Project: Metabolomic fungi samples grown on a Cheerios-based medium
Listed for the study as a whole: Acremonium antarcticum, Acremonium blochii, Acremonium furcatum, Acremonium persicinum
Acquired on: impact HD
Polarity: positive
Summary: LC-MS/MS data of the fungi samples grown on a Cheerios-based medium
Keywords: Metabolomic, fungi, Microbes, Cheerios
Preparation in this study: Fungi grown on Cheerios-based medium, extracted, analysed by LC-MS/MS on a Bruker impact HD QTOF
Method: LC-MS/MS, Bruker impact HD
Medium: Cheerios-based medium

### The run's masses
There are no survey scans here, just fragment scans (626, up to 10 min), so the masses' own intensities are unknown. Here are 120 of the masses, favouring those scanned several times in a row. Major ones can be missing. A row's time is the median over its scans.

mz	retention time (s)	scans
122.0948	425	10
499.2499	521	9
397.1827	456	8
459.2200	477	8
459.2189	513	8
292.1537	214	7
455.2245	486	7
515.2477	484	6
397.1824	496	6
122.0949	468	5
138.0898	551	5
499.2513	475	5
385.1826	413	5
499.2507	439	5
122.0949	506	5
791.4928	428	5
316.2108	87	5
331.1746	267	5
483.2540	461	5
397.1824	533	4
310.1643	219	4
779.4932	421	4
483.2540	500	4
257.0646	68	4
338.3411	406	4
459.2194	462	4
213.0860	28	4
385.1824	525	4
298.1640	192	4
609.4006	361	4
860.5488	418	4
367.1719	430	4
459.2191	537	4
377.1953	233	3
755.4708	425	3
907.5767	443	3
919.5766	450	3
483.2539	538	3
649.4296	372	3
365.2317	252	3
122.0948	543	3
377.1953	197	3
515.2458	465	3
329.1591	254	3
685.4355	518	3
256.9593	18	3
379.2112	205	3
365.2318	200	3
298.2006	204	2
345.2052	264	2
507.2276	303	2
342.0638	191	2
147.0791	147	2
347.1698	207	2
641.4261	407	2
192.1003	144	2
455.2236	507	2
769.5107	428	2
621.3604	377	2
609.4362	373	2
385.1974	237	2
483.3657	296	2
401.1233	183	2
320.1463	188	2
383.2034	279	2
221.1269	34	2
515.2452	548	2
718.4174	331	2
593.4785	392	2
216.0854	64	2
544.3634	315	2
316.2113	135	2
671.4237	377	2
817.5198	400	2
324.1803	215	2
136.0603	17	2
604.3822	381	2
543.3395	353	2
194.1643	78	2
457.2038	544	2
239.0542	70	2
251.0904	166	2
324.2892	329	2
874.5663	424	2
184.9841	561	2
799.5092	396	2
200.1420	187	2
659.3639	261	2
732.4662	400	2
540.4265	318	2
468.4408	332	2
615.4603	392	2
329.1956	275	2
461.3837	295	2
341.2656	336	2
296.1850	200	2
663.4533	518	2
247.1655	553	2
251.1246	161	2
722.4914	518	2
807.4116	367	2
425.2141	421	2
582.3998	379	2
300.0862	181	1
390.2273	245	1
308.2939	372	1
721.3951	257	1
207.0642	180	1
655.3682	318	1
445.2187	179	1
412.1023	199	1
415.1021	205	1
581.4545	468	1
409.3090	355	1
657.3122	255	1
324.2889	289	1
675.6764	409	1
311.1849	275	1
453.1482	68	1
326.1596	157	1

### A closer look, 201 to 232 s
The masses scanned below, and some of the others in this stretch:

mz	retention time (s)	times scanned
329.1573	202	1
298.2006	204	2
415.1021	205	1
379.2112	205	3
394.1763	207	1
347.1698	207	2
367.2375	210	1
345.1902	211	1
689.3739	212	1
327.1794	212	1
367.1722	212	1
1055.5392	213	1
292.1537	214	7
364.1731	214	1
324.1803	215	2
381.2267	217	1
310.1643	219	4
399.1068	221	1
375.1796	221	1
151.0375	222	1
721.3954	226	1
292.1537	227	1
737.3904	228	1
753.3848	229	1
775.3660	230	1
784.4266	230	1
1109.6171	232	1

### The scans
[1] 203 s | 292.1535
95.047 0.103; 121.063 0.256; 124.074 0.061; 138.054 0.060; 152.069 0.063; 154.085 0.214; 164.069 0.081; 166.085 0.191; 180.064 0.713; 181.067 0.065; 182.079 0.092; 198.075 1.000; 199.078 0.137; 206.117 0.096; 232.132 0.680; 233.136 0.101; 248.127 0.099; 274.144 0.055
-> C16H22NO4+; most likely C16H21NO4 as [M+H]+. No structure assigned.
Assigned peaks: 95.047 = C6H7O+; 121.063 = C8H9O+; 124.074 = C7H10NO+; 138.054 = C7H8NO2+; 152.069 = C8H10NO2+; 154.085 = C8H12NO2+; 164.069 = C9H10NO2+; 166.085 = C9H12NO2+; 180.064 = C9H10NO3+; 182.079 = C9H12NO3+; 198.075 = C9H12NO4+ loss of C7H10; 206.117 = C12H16NO2+ loss of C4H6O2

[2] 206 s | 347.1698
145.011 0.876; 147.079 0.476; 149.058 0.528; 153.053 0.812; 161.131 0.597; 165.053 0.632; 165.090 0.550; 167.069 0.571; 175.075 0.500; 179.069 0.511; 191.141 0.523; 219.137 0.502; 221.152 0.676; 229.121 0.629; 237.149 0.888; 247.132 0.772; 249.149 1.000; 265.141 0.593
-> Best ion formula, uncertain: C16H27O8+.
Assigned peaks: 145.011 = C5H5O5+; 147.079 = C10H11O+; 149.058 = C9H9O2+; 153.053 = C8H9O3+; 161.131 = C12H17+; 165.053 = C9H9O3+; 165.090 = C10H13O2+; 167.069 = C9H11O3+; 179.069 = C10H11O3+; 191.141 = C13H19O+; 221.152 = C14H21O2+; 247.132 = C15H19O3+; 265.141 = C15H21O4+

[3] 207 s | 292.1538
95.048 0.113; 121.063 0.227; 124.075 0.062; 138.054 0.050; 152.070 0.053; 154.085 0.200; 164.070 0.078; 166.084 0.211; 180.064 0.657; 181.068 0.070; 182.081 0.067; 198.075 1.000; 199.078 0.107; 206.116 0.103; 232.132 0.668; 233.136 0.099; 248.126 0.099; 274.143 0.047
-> C16H22NO4+; most likely C16H21NO4 as [M+H]+. No structure assigned.
Assigned peaks: 95.048 = C6H7O+; 121.063 = C8H9O+; 124.075 = C7H10NO+; 138.054 = C7H8NO2+; 152.070 = C8H10NO2+; 154.085 = C8H12NO2+; 164.070 = C9H10NO2+; 166.084 = C9H12NO2+; 180.064 = C9H10NO3+; 198.075 = C9H12NO4+ loss of C7H10; 206.116 = C12H16NO2+ loss of C4H6O2; 248.126 = C14H18NO3+ loss of C2H4O

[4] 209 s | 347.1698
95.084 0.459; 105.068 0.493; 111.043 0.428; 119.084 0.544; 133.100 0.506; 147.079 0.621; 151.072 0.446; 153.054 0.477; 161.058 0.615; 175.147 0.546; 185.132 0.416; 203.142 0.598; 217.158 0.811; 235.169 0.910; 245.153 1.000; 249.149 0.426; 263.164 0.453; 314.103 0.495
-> Best ion formula, uncertain: C16H27O8+.
Assigned peaks: 95.084 = C7H11+; 105.068 = C8H9+; 111.043 = C6H7O2+; 119.084 = C9H11+; 133.100 = C10H13+; 147.079 = C10H11O+; 153.054 = C8H9O3+; 161.058 = C10H9O2+; 175.147 = C13H19+

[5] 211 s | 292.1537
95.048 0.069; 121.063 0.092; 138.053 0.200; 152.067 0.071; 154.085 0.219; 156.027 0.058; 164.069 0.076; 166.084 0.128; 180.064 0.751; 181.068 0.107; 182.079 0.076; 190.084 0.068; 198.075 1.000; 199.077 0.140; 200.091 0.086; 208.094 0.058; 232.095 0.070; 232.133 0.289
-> C16H22NO4+; most likely C16H21NO4 as [M+H]+. No structure assigned.

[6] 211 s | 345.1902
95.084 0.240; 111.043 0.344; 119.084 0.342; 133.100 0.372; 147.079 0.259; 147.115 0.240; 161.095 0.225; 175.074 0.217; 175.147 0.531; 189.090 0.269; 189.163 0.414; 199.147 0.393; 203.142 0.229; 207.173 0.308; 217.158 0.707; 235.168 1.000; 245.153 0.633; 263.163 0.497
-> C17H29O7+; most likely C17H28O7 as [M+H]+. No structure assigned.
Structure candidates for C17H28O7 [M+H]+, most likely first: 0.10 3-hydroxytetradec-13-ene-1,3,4-tricarboxylic acid, C=CCCCCCCCCC(C(=O)O)C(O)(CCC(=O)O)C(=O)O; 0.06 O=C1CCC(C(=O)O)(C(CCCCCCCCCCO)C(=O)O)O1; 0.03 O=C(O)CCCCCCCCCCC(=O)CC(CC(=O)O)C(=O)O (in silico); 0.81 other
Assigned peaks: 95.084 = C7H11+; 111.043 = C6H7O2+; 119.084 = C9H11+; 133.100 = C10H13+; 147.079 = C10H11O+; 147.115 = C11H15+; 161.095 = C11H13O+; 175.074 = C11H11O2+; 175.147 = C13H19+; 189.090 = C12H13O2+; 189.163 = C14H21+; 199.147 = C15H19+; 203.142 = C14H19O+; 207.173 = C14H23O+; 217.158 = C15H21O+

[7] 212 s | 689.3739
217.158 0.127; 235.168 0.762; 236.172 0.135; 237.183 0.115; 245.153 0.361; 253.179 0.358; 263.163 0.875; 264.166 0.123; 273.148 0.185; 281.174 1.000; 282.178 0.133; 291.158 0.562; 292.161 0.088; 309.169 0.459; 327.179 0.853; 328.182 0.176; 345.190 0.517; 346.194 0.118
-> Comes out with scan 6, and the two masses fit one molecule, C17H28O7, as [M+H]+ there and [2M+H]+ here. The ion is then C34H57O14+.

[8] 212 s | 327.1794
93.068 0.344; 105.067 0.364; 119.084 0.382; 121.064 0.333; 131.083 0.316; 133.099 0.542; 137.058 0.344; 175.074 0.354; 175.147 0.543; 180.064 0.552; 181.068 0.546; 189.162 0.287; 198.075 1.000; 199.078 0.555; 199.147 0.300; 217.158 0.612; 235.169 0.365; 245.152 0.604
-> Best ion formula, uncertain: C17H27O6+.
Assigned peaks: 119.084 = C9H11+; 121.064 = C8H9O+; 133.099 = C10H13+; 137.058 = C8H9O2+; 175.074 = C11H11O2+; 175.147 = C13H19+; 189.162 = C14H21+; 199.147 = C15H19+; 245.152 = C16H21O2+

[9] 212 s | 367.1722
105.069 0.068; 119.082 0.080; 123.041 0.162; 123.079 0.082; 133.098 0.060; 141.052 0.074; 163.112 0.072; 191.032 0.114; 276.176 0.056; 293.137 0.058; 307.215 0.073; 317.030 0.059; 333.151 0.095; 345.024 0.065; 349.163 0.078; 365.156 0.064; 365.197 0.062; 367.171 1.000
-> Elutes with scan 6, and the two masses fit one molecule, C17H28O7, as [M+H]+ there and [M+Na]+ here. The ion is then C17H28NaO7+.

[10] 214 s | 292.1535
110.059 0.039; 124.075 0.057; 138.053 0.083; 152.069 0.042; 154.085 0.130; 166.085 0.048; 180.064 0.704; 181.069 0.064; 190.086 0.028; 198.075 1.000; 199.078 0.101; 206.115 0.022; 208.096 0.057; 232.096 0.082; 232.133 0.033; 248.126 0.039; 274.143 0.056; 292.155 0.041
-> The ion is C16H22NO4+.
Assigned peaks: 124.075 = C7H10NO+; 138.053 = C7H8NO2+; 152.069 = C8H10NO2+; 154.085 = C8H12NO2+; 166.085 = C9H12NO2+; 180.064 = C9H10NO3+; 198.075 = C9H12NO4+ loss of C7H10; 232.096 = C13H14NO3+ loss of C3H8O

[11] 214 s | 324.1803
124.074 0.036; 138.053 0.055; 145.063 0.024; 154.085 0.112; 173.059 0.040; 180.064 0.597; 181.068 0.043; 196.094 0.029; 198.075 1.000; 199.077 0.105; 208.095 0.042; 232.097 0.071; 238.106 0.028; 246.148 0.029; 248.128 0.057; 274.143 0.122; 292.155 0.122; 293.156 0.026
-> C17H26NO5+; most likely C17H25NO5 as [M+H]+. No structure assigned.
Assigned peaks: 138.053 = C7H8NO2+; 154.085 = C8H12NO2+; 180.064 = C9H10NO3+; 198.075 = C9H12NO4+; 208.095 = C11H14NO3+

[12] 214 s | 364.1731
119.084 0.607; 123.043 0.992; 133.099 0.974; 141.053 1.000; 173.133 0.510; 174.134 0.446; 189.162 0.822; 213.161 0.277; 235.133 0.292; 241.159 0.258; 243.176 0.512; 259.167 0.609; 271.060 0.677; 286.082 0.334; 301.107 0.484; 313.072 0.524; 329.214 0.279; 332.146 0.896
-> By mass alone: 141.053 C7H9O3+, 133.099 C10H13+, 119.084 C9H11+. Formula: undetermined. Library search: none.

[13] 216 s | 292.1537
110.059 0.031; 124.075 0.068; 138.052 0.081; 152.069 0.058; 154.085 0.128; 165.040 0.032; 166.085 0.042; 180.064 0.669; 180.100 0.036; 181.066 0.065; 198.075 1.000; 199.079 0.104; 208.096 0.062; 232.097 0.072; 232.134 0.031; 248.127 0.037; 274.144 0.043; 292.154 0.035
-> C16H22NO4+; most likely C16H21NO4 as [M+H]+. No structure assigned.
Assigned peaks: 124.075 = C7H10NO+; 152.069 = C8H10NO2+; 154.085 = C8H12NO2+; 166.085 = C9H12NO2+; 180.064 = C9H10NO3+; 198.075 = C9H12NO4+ loss of C7H10; 292.154 = C16H22NO4+ (precursor)

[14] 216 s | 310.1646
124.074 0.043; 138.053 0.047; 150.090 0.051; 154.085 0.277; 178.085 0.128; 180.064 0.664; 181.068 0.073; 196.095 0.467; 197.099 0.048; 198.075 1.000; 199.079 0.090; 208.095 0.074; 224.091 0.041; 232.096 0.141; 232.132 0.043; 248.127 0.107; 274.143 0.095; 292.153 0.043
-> Best ion formula, uncertain: C16H24NO5+.
Assigned peaks: 124.074 = C7H10NO+; 138.053 = C7H8NO2+; 150.090 = C9H12NO+; 154.085 = C8H12NO2+; 178.085 = C10H12NO2+; 180.064 = C9H10NO3+; 196.095 = C10H14NO3+; 198.075 = C9H12NO4+; 208.095 = C11H14NO3+

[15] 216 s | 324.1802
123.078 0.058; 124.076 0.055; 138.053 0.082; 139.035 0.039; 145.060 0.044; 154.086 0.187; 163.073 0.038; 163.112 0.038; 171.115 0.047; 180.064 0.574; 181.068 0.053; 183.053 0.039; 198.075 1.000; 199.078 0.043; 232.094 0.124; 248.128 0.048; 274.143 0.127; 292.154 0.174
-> C17H26NO5+; most likely C17H25NO5 as [M+H]+. No structure assigned.

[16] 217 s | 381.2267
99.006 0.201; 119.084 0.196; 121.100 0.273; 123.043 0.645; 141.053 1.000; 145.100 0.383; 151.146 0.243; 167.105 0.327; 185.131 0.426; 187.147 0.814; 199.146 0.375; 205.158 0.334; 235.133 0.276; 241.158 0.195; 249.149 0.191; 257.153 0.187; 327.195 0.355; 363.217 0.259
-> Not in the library, but it fragments like a known compound (CC1CC(=O)C2=C(O1)OC1(C)CCC3(O)C(C)(C)CCC(=O)C3(C)C1C2) offset by +18.0106 = +H2O. That gives C21H33O6+. Treat the relationship as a lead only.
Assigned peaks: 99.006 = C4H3O3+; 119.084 = C9H11+; 121.100 = C9H13+; 141.053 = C7H9O3+; 145.100 = C11H13+; 167.105 = C10H15O2+; 187.147 = C14H19+; 199.146 = C15H19+; 205.158 = C14H21O+

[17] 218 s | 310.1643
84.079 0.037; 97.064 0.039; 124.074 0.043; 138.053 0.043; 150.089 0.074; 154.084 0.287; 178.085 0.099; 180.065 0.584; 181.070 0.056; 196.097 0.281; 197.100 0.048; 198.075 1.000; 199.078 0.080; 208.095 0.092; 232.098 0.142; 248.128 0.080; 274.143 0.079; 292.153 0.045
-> Best ion formula, uncertain: C16H24NO5+.
Assigned peaks: 124.074 = C7H10NO+; 138.053 = C7H8NO2+; 150.089 = C9H12NO+; 154.084 = C8H12NO2+; 178.085 = C10H12NO2+; 198.075 = C9H12NO4+; 208.095 = C11H14NO3+

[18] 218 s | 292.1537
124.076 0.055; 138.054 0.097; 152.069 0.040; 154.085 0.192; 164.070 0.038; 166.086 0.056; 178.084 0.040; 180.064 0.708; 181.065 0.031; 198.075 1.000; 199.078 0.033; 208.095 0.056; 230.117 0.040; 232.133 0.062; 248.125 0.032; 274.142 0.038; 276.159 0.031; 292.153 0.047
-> The ion is C16H22NO4+.
Assigned peaks: 138.054 = C7H8NO2+; 154.085 = C8H12NO2+; 166.086 = C9H12NO2+; 178.084 = C10H12NO2+; 180.064 = C9H10NO3+; 198.075 = C9H12NO4+ loss of C7H10; 208.095 = C11H14NO3+ loss of C5H8O; 292.153 = C16H22NO4+ (precursor)

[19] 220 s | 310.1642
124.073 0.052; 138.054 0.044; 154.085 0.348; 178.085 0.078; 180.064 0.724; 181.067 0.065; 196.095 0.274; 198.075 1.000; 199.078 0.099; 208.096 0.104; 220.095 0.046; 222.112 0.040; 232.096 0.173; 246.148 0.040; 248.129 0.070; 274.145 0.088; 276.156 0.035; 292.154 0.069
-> Best ion formula, uncertain: C16H24NO5+.
Assigned peaks: 138.054 = C7H8NO2+; 154.085 = C8H12NO2+; 178.085 = C10H12NO2+; 180.064 = C9H10NO3+; 196.095 = C10H14NO3+; 198.075 = C9H12NO4+; 220.095 = C12H14NO3+ loss of C4H10O2

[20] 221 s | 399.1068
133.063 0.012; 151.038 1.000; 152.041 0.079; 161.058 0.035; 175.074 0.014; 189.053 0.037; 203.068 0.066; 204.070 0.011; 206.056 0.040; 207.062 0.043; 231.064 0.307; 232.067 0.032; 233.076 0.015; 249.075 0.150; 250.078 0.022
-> [M+H]+ of C21H18O8; a weak lead is Mitorubrinol, Cc1cc(O)cc(O)c1C(=O)OC1(C)C(=O)C=C2C=C(C=CCO)OC=C2C1=O or something close to it.
Structure candidates, most likely first: 0.40 Mitorubrinol, Cc1cc(O)cc(O)c1C(=O)OC1(C)C(=O)C=C2C=C(C=CCO)OC=C2C1=O as [M+H]+; 0.04 Montagnuphilone A, Cc1cc(O)cc(O)c1C(=O)OC1CC2=C(COC(C=CC(=O)O)=C2)C(=O)C1(C)O as [M+H-H2O]+; 0.56 other
Assigned peaks: 151.038 = C8H7O3+; 203.068 = C12H11O3+; 207.062 = C11H11O4+; 231.064 = C13H11O4+

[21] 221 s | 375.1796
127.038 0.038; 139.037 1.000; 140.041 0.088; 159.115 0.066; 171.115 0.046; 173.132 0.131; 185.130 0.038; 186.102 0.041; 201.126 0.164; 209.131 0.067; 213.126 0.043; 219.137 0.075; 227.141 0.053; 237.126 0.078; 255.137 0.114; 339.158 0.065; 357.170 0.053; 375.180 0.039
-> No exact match. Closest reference: 8-hydroxy-2,7,7,11,15-pentamethyl-5,12,16-trioxapentacyclo[9.8.0.0,.0,.0,]nonadec-13(18)-ene-3,17-dione, CC1CC2=C(CC3C(C)(CCC4(O)C(C)(C)C5OC5C(=O)C34C)O2)C(=O)O1 ([M+H]+ 377.1959), shifted by -2.0157 (-H2). That gives C21H26O6 ([M+H]+). Reads as two fewer hydrogens (one more ring or double bond). The scaffold is a hypothesis.
Assigned peaks: 139.037 = C7H7O3+; 159.115 = C12H15+; 171.115 = C13H15+; 173.132 = C13H17+; 185.130 = C14H17+; 201.126 = C14H17O+; 209.131 = C16H17+; 227.141 = C16H19O+; 237.126 = C17H17O+; 255.137 = C17H19O2+; 375.180 = C21H27O6+ (precursor)

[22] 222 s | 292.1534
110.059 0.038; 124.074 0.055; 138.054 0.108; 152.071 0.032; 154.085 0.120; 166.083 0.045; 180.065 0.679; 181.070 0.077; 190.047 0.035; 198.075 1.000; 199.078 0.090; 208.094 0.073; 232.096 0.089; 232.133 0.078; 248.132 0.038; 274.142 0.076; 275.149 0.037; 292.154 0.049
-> C16H22NO4+; most likely C16H21NO4 as [M+H]+. No structure assigned.
Assigned peaks: 124.074 = C7H10NO+; 138.054 = C7H8NO2+; 154.085 = C8H12NO2+; 180.065 = C9H10NO3+; 198.075 = C9H12NO4+ loss of C7H10; 208.094 = C11H14NO3+ loss of C5H8O; 274.142 = C16H20NO3+ loss of H2O; 292.154 = C16H22NO4+ (precursor)

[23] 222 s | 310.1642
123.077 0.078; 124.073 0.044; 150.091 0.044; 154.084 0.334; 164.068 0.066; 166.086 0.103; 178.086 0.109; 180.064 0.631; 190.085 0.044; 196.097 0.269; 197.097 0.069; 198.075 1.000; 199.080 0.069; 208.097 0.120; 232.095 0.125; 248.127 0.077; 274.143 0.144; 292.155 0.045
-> The ion is C16H24NO5+. This ion alone may not settle the call.
Assigned peaks: 154.084 = C8H12NO2+; 166.086 = C9H12NO2+; 180.064 = C9H10NO3+; 190.085 = C11H12NO2+; 198.075 = C9H12NO4+; 232.095 = C13H14NO3+

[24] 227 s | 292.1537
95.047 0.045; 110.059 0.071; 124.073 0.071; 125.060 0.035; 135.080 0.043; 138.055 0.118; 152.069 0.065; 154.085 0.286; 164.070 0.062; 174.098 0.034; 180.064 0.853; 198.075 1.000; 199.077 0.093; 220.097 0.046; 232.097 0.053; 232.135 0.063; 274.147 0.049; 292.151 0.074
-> C16H22NO4+; most likely C16H21NO4 as [M+H]+. No structure assigned.
Assigned peaks: 110.059 = C6H8NO+; 135.080 = C9H11O+; 152.069 = C8H10NO2+; 154.085 = C8H12NO2+; 164.070 = C9H10NO2+; 180.064 = C9H10NO3+; 198.075 = C9H12NO4+ loss of C7H10; 292.151 = C16H22NO4+ (precursor)

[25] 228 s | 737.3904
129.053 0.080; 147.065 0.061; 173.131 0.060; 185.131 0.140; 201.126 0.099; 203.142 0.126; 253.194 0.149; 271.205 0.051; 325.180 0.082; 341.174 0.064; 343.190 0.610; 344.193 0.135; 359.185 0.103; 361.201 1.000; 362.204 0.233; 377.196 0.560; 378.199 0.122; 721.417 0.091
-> Best ion formula, uncertain: C43H53N4O7+.
Assigned peaks: 129.053 = C6H9O3+; 147.065 = C7H7N4+; 173.131 = C13H17+; 185.131 = C14H17+; 201.126 = C14H17O+; 203.142 = C14H19O+; 361.201 = C24H27NO2+•; 377.196 = C24H27NO3+•

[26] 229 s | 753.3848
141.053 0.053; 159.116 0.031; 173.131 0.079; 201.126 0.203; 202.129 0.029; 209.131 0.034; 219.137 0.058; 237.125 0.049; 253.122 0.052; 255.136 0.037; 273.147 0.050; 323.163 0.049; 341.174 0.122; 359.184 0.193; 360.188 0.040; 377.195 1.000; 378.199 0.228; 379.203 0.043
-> Possibly a dimer of the ion at 377.195. By mass alone: 173.131 C13H17+, 141.053 C7H9O3+. Formula: undetermined. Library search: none.

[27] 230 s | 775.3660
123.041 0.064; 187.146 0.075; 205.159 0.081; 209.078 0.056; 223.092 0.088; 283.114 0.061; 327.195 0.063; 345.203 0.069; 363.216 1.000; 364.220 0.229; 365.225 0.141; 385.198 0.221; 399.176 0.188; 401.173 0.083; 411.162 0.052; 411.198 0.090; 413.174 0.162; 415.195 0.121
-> The ion is C42H56NaO12+. This ion alone may not settle the call.

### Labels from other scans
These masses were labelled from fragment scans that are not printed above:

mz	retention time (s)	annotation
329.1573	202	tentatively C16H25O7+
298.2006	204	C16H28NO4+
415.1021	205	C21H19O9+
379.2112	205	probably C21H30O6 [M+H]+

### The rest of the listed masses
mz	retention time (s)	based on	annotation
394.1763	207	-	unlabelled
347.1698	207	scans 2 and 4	tentatively C16H27O8+
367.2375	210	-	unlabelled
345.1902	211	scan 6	probably C17H28O7 [M+H]+
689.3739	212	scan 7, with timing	probably [2M+H]+ of the molecule that gives 345.1902 (C17H28O7)
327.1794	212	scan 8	tentatively C17H27O6+
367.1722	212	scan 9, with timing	probably [M+Na]+ of the molecule that gives 345.1902 (C17H28O7)
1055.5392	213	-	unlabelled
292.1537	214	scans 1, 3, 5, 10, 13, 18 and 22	probably C16H21NO4 [M+H]+
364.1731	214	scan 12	unlabelled
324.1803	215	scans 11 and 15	probably C17H25NO5 [M+H]+
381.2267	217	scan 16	C21H33O6+
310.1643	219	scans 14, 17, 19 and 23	tentatively C16H24NO5+
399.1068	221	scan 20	tentatively Mitorubrinol or an isomer, C21H18O8 [M+H]+
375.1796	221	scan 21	probably C21H26O6 [M+H]+
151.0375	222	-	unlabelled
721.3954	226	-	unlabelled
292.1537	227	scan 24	probably C16H21NO4 [M+H]+
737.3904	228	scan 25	tentatively C43H53N4O7+
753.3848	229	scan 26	unlabelled
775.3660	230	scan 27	probably C42H56NaO12+
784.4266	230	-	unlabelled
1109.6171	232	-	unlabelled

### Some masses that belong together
- At 211 s, 3 masses probably come from one molecule, C17H28O7: 345.1902 [M+H]+, 367.1722 [M+Na]+ and 689.3739 [2M+H]+.